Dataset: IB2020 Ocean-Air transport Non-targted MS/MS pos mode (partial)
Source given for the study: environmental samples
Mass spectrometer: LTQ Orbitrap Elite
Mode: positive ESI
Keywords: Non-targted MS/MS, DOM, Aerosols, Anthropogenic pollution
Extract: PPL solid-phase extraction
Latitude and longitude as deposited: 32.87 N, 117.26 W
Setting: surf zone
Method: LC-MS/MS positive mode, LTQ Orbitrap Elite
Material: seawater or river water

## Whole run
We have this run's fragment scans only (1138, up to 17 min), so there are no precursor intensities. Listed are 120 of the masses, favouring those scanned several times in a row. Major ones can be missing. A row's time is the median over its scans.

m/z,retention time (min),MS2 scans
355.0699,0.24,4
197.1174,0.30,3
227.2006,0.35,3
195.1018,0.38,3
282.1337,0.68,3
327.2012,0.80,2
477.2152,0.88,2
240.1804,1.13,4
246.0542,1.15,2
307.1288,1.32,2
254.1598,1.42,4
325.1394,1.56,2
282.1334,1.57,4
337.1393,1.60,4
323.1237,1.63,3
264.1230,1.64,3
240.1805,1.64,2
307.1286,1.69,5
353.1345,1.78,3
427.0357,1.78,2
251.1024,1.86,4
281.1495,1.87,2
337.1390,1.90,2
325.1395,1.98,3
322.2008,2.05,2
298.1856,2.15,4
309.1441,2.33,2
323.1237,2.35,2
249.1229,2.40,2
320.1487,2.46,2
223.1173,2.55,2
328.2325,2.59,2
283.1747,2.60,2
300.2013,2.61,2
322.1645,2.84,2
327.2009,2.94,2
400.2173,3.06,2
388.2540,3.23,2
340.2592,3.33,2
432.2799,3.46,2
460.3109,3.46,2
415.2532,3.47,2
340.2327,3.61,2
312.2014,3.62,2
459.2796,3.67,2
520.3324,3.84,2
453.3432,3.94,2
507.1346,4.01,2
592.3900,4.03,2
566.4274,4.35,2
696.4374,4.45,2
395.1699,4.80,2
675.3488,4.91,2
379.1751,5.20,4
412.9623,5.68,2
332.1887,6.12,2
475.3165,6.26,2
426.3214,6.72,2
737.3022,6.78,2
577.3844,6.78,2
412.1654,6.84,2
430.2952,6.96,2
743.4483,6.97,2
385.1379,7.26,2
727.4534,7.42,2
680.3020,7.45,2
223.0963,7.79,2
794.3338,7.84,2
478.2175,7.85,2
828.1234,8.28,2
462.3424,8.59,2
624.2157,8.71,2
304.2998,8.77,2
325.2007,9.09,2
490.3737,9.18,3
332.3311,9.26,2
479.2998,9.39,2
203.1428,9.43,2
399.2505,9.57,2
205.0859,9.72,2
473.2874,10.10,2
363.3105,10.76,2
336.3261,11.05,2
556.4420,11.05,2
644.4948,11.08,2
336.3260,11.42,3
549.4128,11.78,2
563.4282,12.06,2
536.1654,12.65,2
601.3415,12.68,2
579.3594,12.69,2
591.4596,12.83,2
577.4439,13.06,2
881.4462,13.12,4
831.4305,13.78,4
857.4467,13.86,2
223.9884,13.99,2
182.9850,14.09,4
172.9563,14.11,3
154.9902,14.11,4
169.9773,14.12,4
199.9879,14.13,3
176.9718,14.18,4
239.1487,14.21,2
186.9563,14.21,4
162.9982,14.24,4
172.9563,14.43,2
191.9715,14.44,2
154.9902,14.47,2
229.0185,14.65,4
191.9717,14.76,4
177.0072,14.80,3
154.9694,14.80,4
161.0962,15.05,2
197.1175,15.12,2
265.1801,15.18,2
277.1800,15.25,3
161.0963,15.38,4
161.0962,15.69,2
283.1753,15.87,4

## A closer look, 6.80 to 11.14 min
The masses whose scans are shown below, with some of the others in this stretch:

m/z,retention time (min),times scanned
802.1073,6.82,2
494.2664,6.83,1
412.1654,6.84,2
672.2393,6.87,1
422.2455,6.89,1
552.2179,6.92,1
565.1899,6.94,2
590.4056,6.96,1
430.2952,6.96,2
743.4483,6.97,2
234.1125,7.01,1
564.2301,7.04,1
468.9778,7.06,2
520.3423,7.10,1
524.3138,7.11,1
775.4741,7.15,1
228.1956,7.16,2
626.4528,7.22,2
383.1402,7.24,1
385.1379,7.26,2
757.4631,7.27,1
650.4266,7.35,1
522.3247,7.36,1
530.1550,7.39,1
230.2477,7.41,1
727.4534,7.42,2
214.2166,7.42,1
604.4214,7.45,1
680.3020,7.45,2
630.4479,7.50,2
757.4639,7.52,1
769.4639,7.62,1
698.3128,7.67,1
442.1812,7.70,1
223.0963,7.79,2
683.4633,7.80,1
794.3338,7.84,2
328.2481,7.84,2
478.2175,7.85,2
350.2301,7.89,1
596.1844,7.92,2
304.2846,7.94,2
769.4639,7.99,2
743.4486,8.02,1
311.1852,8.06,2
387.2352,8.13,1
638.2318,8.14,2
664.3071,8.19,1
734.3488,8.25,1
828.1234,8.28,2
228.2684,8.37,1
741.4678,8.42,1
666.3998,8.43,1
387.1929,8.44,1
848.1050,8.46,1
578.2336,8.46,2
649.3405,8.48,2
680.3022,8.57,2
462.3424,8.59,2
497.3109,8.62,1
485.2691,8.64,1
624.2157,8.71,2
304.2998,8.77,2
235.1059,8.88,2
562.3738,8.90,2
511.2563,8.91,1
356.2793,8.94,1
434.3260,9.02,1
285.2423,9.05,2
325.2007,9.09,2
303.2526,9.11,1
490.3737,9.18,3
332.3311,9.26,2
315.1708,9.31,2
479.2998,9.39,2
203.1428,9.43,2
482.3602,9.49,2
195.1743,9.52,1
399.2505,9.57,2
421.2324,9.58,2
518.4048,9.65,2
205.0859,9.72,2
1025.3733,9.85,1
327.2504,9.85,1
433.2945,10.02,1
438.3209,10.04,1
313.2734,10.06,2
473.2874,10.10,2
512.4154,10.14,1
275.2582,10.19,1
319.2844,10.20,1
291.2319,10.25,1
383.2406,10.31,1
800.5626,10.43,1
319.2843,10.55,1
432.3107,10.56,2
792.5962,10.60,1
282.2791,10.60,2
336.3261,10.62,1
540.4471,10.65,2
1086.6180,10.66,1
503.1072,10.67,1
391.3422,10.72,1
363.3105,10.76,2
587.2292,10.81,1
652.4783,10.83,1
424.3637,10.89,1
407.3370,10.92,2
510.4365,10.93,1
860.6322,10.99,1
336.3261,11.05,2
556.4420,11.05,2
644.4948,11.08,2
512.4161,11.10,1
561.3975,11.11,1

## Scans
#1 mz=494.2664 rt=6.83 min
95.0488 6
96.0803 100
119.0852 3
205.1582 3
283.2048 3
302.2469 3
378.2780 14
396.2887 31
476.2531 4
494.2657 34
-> Losses from the precursor: H3PO4 to 396.2887. Formula candidates: C26H41NO6P+ 0.90. If right, neutral C26H40NO6P, [M+H]+. If C26H41NO6P+: peaks explained: 396.2887 C26H38NO2+, 96.0803 C6H10N+, 95.0488 C6H7O+. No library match.

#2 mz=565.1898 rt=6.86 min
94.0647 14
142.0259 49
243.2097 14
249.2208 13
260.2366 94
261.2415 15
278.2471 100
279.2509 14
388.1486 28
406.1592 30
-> Small ions: 94.0647 C6H8N+. No formula scored well. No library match.

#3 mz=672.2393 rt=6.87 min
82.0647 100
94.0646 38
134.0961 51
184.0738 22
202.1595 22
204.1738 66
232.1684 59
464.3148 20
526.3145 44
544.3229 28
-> Small ions: 134.0961 C9H12N+, 94.0646 C6H8N+, 82.0647 C5H8N+. No formula scored well. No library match.

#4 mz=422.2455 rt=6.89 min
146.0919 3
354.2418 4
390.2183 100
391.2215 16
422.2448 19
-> Losses from the precursor: CH4O to 390.2183. Formula candidates: C23H37NO4P+ 0.38. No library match.

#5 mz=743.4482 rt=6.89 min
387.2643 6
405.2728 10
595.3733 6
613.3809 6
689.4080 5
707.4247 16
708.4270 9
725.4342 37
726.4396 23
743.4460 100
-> Best ion formula, uncertain: C41H63N2O10+.
Peak assignments: m/z 405.2728 C23H37N2O4+; m/z 595.3733 C35H51N2O6+; m/z 613.3809 C35H53N2O7+; m/z 707.4247 C41H59N2O8+; m/z 725.4342 C41H61N2O9+; m/z 743.4460 C41H63N2O10+ (precursor)

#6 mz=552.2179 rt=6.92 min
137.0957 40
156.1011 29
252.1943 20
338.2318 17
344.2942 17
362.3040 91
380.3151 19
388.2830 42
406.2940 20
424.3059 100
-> Small ions: 156.1011 C8H14NO2+, 137.0957 C9H13O+. No formula scored well. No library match.

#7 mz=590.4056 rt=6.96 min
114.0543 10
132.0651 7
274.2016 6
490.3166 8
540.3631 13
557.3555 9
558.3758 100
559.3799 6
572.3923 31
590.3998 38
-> Likely formula C34H55NO7 ([M+H]+, ion C34H56NO7+).
Peak assignments: m/z 114.0543 C5H8NO2+; m/z 132.0651 C5H10NO3+; m/z 558.3758 C33H52NO6+; m/z 572.3923 C34H54NO6+; m/z 590.3998 C34H56NO7+ (precursor)

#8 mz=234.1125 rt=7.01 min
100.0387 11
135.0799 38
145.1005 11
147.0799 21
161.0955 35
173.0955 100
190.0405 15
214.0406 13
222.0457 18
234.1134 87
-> Formula candidates: C13H16NO3+ 0.85. If right, neutral C13H15NO3, [M+H]+. If C13H16NO3+: fragments: 173.0955 C12H13O+, 161.0955 C11H13O+, 147.0799 C10H11O+, 145.1005 C11H13+, 135.0799 C9H11O+, 100.0387 C4H6NO2+. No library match. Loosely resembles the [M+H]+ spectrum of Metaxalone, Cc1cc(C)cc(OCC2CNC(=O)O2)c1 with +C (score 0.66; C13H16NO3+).

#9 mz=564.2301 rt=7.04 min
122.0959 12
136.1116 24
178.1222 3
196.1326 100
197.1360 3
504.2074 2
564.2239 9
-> Small ions: 136.1116 C9H14N+, 122.0959 C8H12N+. No formula scored well. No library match.

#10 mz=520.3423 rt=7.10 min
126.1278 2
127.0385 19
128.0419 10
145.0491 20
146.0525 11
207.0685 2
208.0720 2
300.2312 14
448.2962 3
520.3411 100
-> Small ions: 145.0491 C6H9O4+, 127.0385 C6H7O3+. No formula scored well. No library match.

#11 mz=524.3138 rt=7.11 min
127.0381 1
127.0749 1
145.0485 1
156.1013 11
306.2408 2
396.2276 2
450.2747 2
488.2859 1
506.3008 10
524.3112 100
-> Losses from the precursor: H2O to 506.3008. Formula candidates: C28H47NO6P+ 0.85. If C28H47NO6P+: fragments: 506.3008 C28H45NO5P+, 450.2747 C25H41NO4P+, 396.2276 C21H35NO4P+, 306.2408 C19H32NO2+, 156.1013 C8H14NO2+, 127.0749 C7H11O2+, 127.0381 C6H7O3+. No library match.

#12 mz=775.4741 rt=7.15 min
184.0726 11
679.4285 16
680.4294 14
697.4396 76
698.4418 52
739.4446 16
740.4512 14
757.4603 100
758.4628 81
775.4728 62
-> Losses from the precursor: H2O to 757.4603. No formula scored well. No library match.

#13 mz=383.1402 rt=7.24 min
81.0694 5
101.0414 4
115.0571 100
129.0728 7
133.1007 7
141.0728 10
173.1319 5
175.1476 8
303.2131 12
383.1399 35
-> Small ions: 173.1319 C13H17+, 133.1007 C10H13+. No formula scored well. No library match.

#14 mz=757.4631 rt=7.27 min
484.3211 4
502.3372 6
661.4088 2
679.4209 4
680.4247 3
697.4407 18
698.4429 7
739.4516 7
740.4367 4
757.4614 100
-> Best ion formula, uncertain: C42H65N2O10+. This scan alone may not settle the call.
Peak assignments: m/z 502.3372 C29H46N2O5+•; m/z 661.4088 C41H57O7+; m/z 680.4247 C41H60O8+•; m/z 697.4407 C40H61N2O8+; m/z 739.4516 C42H63N2O9+; m/z 757.4614 C42H65N2O10+ (precursor)

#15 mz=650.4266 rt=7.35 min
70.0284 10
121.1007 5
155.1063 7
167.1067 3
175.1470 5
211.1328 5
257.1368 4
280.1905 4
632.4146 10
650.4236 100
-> Best ion formula, uncertain: C36H60NO9+.
Peak assignments: m/z 70.0284 C3H4NO+; m/z 121.1007 C9H13+; m/z 155.1063 C9H15O2+; m/z 167.1067 C10H15O2+; m/z 175.1470 C13H19+; m/z 211.1328 C12H19O3+; m/z 257.1368 C13H21O5+; m/z 280.1905 C16H26NO3+; m/z 632.4146 C36H58NO8+; m/z 650.4236 C36H60NO9+ (precursor)

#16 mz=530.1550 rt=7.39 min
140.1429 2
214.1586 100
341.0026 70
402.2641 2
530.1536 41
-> Formula candidates: C28H24N3O8+ 0.12. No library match.

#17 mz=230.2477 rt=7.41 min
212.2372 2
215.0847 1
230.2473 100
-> Likely formula C14H31NO ([M+H]+, ion C14H32NO+). This scan alone may not settle the call.
Peak assignments: m/z 212.2372 C14H30N+; m/z 230.2473 C14H32NO+ (precursor)
Structure candidates for C14H31NO [M+H]+, most likely first: 14-aminotetradecan-1-ol, NCCCCCCCCCCCCCCO, p=0.12; 12-(dimethylamino)dodecan-6-ol, CCCCCC(O)CCCCCCN(C)C, p=0.06; other, p=0.82

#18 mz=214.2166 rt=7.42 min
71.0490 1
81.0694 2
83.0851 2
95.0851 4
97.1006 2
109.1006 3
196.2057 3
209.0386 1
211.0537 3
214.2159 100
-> Likely formula C13H27NO ([M+H]+, ion C13H28NO+).
Peak assignments: m/z 71.0490 C4H7O+; m/z 81.0694 C6H9+; m/z 83.0851 C6H11+; m/z 95.0851 C7H11+; m/z 97.1006 C7H13+; m/z 109.1006 C8H13+; m/z 196.2057 C13H26N+; m/z 214.2159 C13H28NO+ (precursor)

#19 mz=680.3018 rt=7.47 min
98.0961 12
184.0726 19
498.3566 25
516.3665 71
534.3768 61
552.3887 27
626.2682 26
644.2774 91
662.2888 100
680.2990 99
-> Losses from the precursor: H2O to 662.2888, 2 H2O to 644.2774, 3 H2O to 626.2682. Small ions: 98.0961 C6H12N+. No formula scored well. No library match.

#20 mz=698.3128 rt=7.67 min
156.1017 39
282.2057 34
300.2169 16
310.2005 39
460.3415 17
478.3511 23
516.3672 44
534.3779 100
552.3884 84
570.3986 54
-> Small ions: 156.1017 C8H14NO2+. No formula scored well. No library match.

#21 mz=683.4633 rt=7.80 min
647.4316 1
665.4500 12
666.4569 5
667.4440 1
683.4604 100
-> Best ion formula, uncertain: C40H63N2O7+.
Peak assignments: m/z 665.4500 C40H61N2O6+; m/z 666.4569 C40H62N2O6+•; m/z 683.4604 C40H63N2O7+ (precursor)

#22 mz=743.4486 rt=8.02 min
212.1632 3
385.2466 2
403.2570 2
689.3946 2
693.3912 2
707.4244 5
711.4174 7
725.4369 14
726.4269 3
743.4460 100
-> Losses from the precursor: H2O to 725.4369, 2 H2O to 707.4244. No formula scored well. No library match.

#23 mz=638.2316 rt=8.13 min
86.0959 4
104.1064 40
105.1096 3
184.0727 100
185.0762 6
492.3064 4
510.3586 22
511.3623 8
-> Small ions: 104.1064 C5H14NO+. Possible markers: 104.1064 (choline). Formula candidates: C30H37N3NaO11+ 0.37. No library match.

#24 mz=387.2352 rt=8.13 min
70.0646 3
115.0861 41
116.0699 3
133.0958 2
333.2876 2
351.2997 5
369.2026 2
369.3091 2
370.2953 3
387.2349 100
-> Small ions: 116.0699 C5H10NO2+, 115.0861 C5H11N2O+, 70.0646 C4H8N+. No formula scored well. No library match.

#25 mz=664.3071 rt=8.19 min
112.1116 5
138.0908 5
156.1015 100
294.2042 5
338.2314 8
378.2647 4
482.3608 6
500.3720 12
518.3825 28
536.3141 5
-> Small ions: 156.1015 C8H14NO2+, 112.1116 C7H14N+. No formula scored well. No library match.

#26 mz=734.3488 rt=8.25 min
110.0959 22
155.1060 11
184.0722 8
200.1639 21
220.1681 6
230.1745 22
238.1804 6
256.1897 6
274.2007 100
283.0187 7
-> Small ions: 155.1060 C9H15O2+, 110.0959 C7H12N+. No formula scored well. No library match.

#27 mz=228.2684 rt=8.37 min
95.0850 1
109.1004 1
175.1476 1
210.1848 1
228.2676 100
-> Best ion formula, uncertain: C15H34N+. This spectrum alone may not be enough to confirm it.

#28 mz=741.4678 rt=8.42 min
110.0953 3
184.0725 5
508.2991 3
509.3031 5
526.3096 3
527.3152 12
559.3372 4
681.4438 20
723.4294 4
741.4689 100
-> Losses from the precursor: C2H4O2 to 681.4438. No formula scored well. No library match.

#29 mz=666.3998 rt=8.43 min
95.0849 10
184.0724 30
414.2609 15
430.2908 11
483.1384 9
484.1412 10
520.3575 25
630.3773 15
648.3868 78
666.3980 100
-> Losses from the precursor: H2O to 648.3868, 2 H2O to 630.3773. Small ions: 95.0849 C7H11+. No formula scored well. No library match.

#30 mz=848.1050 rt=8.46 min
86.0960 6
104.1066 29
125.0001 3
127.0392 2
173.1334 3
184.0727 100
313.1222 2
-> Small ions: 104.1066 C5H14NO+, 86.0960 C5H12N+. Possible markers: 104.1066 (choline). No formula scored well. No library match.

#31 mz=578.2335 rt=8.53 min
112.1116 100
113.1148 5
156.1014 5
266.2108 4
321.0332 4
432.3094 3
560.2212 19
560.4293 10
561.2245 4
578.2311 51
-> Losses from the precursor: H2O to 560.2212. Small ions: 156.1014 C8H14NO2+, 112.1116 C7H14N+. Formula candidates: C27H36N3O11+ 0.29. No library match.

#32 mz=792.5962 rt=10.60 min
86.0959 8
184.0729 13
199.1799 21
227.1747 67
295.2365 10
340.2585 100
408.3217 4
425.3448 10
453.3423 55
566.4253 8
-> Best ion formula, uncertain: C42H78N7O7+.
Peak assignments: m/z 86.0959 C5H12N+; m/z 199.1799 C11H23N2O+; m/z 227.1747 C12H23N2O2+; m/z 295.2365 C17H31N2O2+; m/z 340.2585 C18H34N3O3+; m/z 453.3423 C24H45N4O4+; m/z 566.4253 C30H56N5O5+
Structure candidates for C42H77N7O7 [M+H]+, most likely first: CC(C)CC1NC(=O)C(CC(C)C)NC(=O)C(CC(C)C)NC(=O)C(CC(C)C)NC(=O)C(CC(C)C)NC(=O)C(CC(C)C)NC(=O)C(CC(C)C)NC1=O (in silico), p=0.14; other, p=0.86

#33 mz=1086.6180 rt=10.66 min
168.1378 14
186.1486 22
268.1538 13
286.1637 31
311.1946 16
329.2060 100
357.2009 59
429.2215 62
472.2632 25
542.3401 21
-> Likely formula C51H84N6O18 ([M+NH4]+, ion C51H88N7O18+).
Peak assignments: m/z 168.1378 C10H18NO+; m/z 186.1486 C10H20NO2+; m/z 286.1637 C14H24NO5+; m/z 311.1946 C16H27N2O4+; m/z 329.2060 C16H29N2O5+; m/z 357.2009 C17H29N2O6+; m/z 429.2215 C20H33N2O8+; m/z 472.2632 C22H38N3O8+

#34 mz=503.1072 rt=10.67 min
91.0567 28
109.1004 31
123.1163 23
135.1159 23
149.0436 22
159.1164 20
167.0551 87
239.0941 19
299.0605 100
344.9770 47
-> Likely metal adduct ion.

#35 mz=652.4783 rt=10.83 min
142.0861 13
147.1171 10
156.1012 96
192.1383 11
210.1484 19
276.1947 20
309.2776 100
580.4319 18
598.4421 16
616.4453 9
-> Best ion formula, uncertain: C37H66NO8+.
Peak assignments: m/z 142.0861 C7H12NO2+; m/z 147.1171 C11H15+; m/z 156.1012 C8H14NO2+; m/z 192.1383 C12H18NO+; m/z 210.1484 C12H20NO2+; m/z 276.1947 C17H26NO2+; m/z 309.2776 C20H37O2+; m/z 580.4319 C34H60O7+•; m/z 598.4421 C34H62O8+•

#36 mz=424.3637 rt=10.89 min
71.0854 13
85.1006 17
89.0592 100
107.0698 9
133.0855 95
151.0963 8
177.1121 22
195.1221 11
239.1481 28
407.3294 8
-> [M+NH4]+ of C22H46O6; probably Laureth-5, CCCCCCCCCCCCOCCOCCOCCOCCOCCO or a near isomer. Likely class: Organooxygen compounds.
Peak assignments: m/z 71.0854 C5H11+; m/z 85.1006 C6H13+; m/z 107.0698 C4H11O3+; m/z 151.0963 C6H15O4+; m/z 195.1221 C8H19O5+; m/z 239.1481 C10H23O6+

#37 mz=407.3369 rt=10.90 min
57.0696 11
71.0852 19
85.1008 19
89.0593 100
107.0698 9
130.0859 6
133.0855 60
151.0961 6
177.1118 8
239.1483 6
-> Comes out with scan 36, and together they fit one molecule, C22H46O6, as [M+NH4]+ there and [M+H]+ here. [M+H]+, C22H46O6, CCCCCCCCCCCCOCCOCCOCCOCCOCCO, Laureth-5 [level 2] Chain isomers are possible.
Peak assignments: m/z 57.0696 C4H9+; m/z 71.0852 C5H11+; m/z 85.1008 C6H13+; m/z 151.0961 C6H15O4+; m/z 239.1483 C10H23O6+

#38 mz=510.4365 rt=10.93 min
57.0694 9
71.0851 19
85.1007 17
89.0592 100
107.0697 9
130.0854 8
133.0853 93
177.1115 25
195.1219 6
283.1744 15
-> Tentatively CCCCCCCCCCCCCCCOCCOCCOCCOCCOCCOCCO or a related isomer (C27H56O7, [M+NH4]+).
Peak assignments: m/z 57.0694 C4H9+; m/z 71.0851 C5H11+; m/z 85.1007 C6H13+; m/z 107.0697 C4H11O3+; m/z 195.1219 C8H19O5+; m/z 283.1744 C12H27O7+

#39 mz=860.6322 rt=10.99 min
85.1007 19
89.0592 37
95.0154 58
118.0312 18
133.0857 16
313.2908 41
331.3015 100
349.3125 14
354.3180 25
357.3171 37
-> Small ions: 133.0857 C6H13O3+, 89.0592 C4H9O2+, 85.1007 C6H13+. Possible markers: 133.0857 (polyethylene glycol unit), 89.0592 (polyethylene glycol unit). No formula scored well. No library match.

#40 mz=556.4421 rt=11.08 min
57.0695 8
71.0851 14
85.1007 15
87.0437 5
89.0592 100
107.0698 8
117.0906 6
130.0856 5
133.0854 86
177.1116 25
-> Tentatively Octaethylene glycol monododecyl ether, CCCCCCCCCCCCOCCOCCOCCOCCOCCOCCOCCOCCO or a related isomer (C28H58O9, [M+NH4]+).
Peak assignments: m/z 57.0695 C4H9+; m/z 71.0851 C5H11+; m/z 85.1007 C6H13+; m/z 87.0437 C4H7O2+; m/z 89.0592 C4H9O2+; m/z 107.0698 C4H11O3+; m/z 117.0906 C6H13O2+; m/z 133.0854 C6H13O3+; m/z 177.1116 C8H17O4+

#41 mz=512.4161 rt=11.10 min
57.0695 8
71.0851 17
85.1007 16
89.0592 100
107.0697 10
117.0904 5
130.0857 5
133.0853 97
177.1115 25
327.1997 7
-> Tentatively Dodecylheptaglycol, CCCCCCCCCCCCOCCOCCOCCOCCOCCOCCOCCO or a related isomer (C26H54O8, [M+NH4]+).
Peak assignments: m/z 57.0695 C4H9+; m/z 71.0851 C5H11+; m/z 85.1007 C6H13+; m/z 89.0592 C4H9O2+; m/z 107.0697 C4H11O3+; m/z 117.0904 C6H13O2+; m/z 133.0853 C6H13O3+; m/z 177.1115 C8H17O4+; m/z 327.1997 C14H31O8+

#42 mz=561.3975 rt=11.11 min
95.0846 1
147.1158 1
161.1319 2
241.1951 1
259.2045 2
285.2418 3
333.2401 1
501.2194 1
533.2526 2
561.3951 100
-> Elutes with scan 40, and the two masses fit one molecule, C28H58O9, as [M+NH4]+ there and [M+Na]+ here. Tentatively Octaethylene glycol monododecyl ether, CCCCCCCCCCCCOCCOCCOCCOCCOCCOCCOCCOCCO or a related isomer (C28H58O9, [M+Na]+). Another ion of the same compound would help confirm this.
Peak assignments: m/z 95.0846 C7H11+; m/z 147.1158 C11H15+; m/z 161.1319 C12H17+; m/z 241.1951 C18H25+; m/z 259.2045 C18H27O+; m/z 285.2418 C17H33O3+; m/z 561.3951 C28H58NaO9+ (precursor)

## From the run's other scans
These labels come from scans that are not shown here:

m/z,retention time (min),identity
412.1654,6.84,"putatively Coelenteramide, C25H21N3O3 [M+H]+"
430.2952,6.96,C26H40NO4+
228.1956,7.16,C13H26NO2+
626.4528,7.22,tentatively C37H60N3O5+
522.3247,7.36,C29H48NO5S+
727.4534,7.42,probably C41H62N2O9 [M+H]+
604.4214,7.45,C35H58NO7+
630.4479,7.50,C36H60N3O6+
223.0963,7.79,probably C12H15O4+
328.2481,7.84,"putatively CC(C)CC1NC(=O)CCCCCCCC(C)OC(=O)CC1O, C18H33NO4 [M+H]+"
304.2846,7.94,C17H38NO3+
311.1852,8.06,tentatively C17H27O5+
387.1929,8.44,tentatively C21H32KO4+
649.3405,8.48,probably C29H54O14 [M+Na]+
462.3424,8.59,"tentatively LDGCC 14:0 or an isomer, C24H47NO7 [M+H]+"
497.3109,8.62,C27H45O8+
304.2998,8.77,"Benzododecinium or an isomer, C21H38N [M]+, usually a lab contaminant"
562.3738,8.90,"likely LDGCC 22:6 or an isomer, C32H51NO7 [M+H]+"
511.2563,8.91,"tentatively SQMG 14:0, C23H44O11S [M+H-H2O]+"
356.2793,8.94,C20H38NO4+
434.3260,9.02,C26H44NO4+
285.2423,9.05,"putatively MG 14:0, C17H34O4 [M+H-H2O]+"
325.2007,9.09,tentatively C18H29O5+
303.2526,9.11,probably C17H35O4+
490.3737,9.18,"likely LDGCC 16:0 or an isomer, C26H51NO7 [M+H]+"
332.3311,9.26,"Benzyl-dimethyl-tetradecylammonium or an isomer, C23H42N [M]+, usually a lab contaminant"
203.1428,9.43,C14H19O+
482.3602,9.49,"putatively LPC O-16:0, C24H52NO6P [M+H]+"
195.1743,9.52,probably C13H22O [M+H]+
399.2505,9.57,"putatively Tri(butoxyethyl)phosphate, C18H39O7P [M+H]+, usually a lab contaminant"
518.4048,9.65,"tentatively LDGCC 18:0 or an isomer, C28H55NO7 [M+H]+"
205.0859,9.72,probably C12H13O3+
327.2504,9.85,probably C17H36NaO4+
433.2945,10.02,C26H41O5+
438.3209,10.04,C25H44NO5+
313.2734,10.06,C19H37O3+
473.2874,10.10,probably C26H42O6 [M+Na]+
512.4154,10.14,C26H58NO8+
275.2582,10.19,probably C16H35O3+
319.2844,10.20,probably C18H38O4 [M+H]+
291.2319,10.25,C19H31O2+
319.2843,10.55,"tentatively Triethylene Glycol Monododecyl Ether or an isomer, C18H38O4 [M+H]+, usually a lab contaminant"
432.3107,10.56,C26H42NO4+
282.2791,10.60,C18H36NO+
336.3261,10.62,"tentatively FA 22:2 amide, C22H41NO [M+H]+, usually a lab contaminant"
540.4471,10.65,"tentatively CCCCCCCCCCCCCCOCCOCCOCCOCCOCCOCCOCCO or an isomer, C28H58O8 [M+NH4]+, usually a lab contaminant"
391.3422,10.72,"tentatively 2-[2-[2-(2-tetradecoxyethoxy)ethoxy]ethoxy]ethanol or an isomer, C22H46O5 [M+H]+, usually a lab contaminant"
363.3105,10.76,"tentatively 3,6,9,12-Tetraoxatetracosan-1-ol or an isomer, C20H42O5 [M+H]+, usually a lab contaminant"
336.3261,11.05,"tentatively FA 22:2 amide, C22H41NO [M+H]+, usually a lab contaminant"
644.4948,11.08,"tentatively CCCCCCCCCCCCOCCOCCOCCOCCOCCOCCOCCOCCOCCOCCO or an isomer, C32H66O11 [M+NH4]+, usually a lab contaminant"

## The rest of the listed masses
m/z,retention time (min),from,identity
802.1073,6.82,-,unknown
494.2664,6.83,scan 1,unknown
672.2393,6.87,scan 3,unknown
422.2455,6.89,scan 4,unknown
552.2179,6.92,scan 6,unknown
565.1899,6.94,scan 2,unknown
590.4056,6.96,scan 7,probably C34H55NO7 [M+H]+
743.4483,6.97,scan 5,tentatively C41H63N2O10+
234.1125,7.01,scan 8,unknown
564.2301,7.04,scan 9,unknown
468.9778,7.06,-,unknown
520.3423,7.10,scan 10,unknown
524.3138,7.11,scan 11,unknown
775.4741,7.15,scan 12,unknown
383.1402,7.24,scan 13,unknown
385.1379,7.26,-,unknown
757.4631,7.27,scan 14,tentatively C42H65N2O10+
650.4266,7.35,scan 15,tentatively C36H60NO9+
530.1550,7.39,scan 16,unknown
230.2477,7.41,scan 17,probably C14H31NO [M+H]+
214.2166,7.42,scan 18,probably C13H27NO [M+H]+
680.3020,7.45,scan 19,unknown
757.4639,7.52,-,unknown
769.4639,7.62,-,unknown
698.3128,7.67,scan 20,unknown
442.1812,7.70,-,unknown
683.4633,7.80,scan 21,tentatively C40H63N2O7+
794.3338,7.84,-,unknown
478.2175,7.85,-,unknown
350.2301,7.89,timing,probably [M+Na]+ of the molecule that gives 328.2481 (putatively CC(C)CC1NC(=O)CCCCCCCC(C)OC(=O)CC1O)
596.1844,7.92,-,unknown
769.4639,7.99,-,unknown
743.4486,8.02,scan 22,unknown
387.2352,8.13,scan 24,unknown
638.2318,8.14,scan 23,unknown
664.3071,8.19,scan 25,unknown
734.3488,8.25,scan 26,unknown
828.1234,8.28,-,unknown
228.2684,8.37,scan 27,tentatively C15H34N+
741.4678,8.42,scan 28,unknown
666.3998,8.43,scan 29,unknown
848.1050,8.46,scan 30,unknown
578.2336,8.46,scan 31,unknown
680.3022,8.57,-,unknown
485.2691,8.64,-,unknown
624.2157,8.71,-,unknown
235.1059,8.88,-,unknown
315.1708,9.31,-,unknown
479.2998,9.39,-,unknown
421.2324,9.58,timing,"probably [M+Na]+ of the molecule that gives 399.2505 (putatively Tri(butoxyethyl)phosphate), usually a lab contaminant"
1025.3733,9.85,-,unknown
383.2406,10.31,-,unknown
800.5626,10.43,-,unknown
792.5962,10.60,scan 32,tentatively C42H78N7O7+
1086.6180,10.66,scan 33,probably C51H84N6O18 [M+NH4]+
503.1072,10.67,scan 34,probably a metal adduct ion
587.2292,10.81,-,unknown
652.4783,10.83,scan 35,tentatively C37H66NO8+
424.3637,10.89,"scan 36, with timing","probably [M+NH4]+ of the molecule that gives 407.3370 (putatively Laureth-5 or an isomer), usually a lab contaminant"
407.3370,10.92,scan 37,"putatively Laureth-5 or an isomer, C22H46O6 [M+H]+, usually a lab contaminant"
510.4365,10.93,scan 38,"tentatively CCCCCCCCCCCCCCCOCCOCCOCCOCCOCCOCCO or an isomer, C27H56O7 [M+NH4]+, usually a lab contaminant"
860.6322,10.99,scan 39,unknown
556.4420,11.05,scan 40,"tentatively Octaethylene glycol monododecyl ether or an isomer, C28H58O9 [M+NH4]+, usually a lab contaminant"
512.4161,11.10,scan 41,"tentatively Dodecylheptaglycol or an isomer, C26H54O8 [M+NH4]+, usually a lab contaminant"
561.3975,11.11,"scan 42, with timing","probably [M+Na]+ of the molecule that gives 556.4420 (tentatively Octaethylene glycol monododecyl ether or an isomer), usually a lab contaminant"

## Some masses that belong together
- At 7.84 min, 2 masses probably come from one molecule, putatively CC(C)CC1NC(=O)CCCCCCCC(C)OC(=O)CC1O (C18H33NO4): 328.2481 [M+H]+ and 350.2301 [M+Na]+.
- At 9.57 min, 2 masses probably come from one molecule, putatively Tri(butoxyethyl)phosphate (C18H39O7P), usually a lab contaminant: 399.2505 [M+H]+ and 421.2324 [M+Na]+.
- At 10.92 min, 2 masses probably come from one molecule, putatively Laureth-5 or an isomer (C22H46O6), usually a lab contaminant: 407.3370 [M+H]+ and 424.3637 [M+NH4]+.
- At 11.05 min, 2 masses probably come from one molecule, tentatively Octaethylene glycol monododecyl ether or an isomer (C28H58O9), usually a lab contaminant: 556.4420 [M+NH4]+ and 561.3975 [M+Na]+.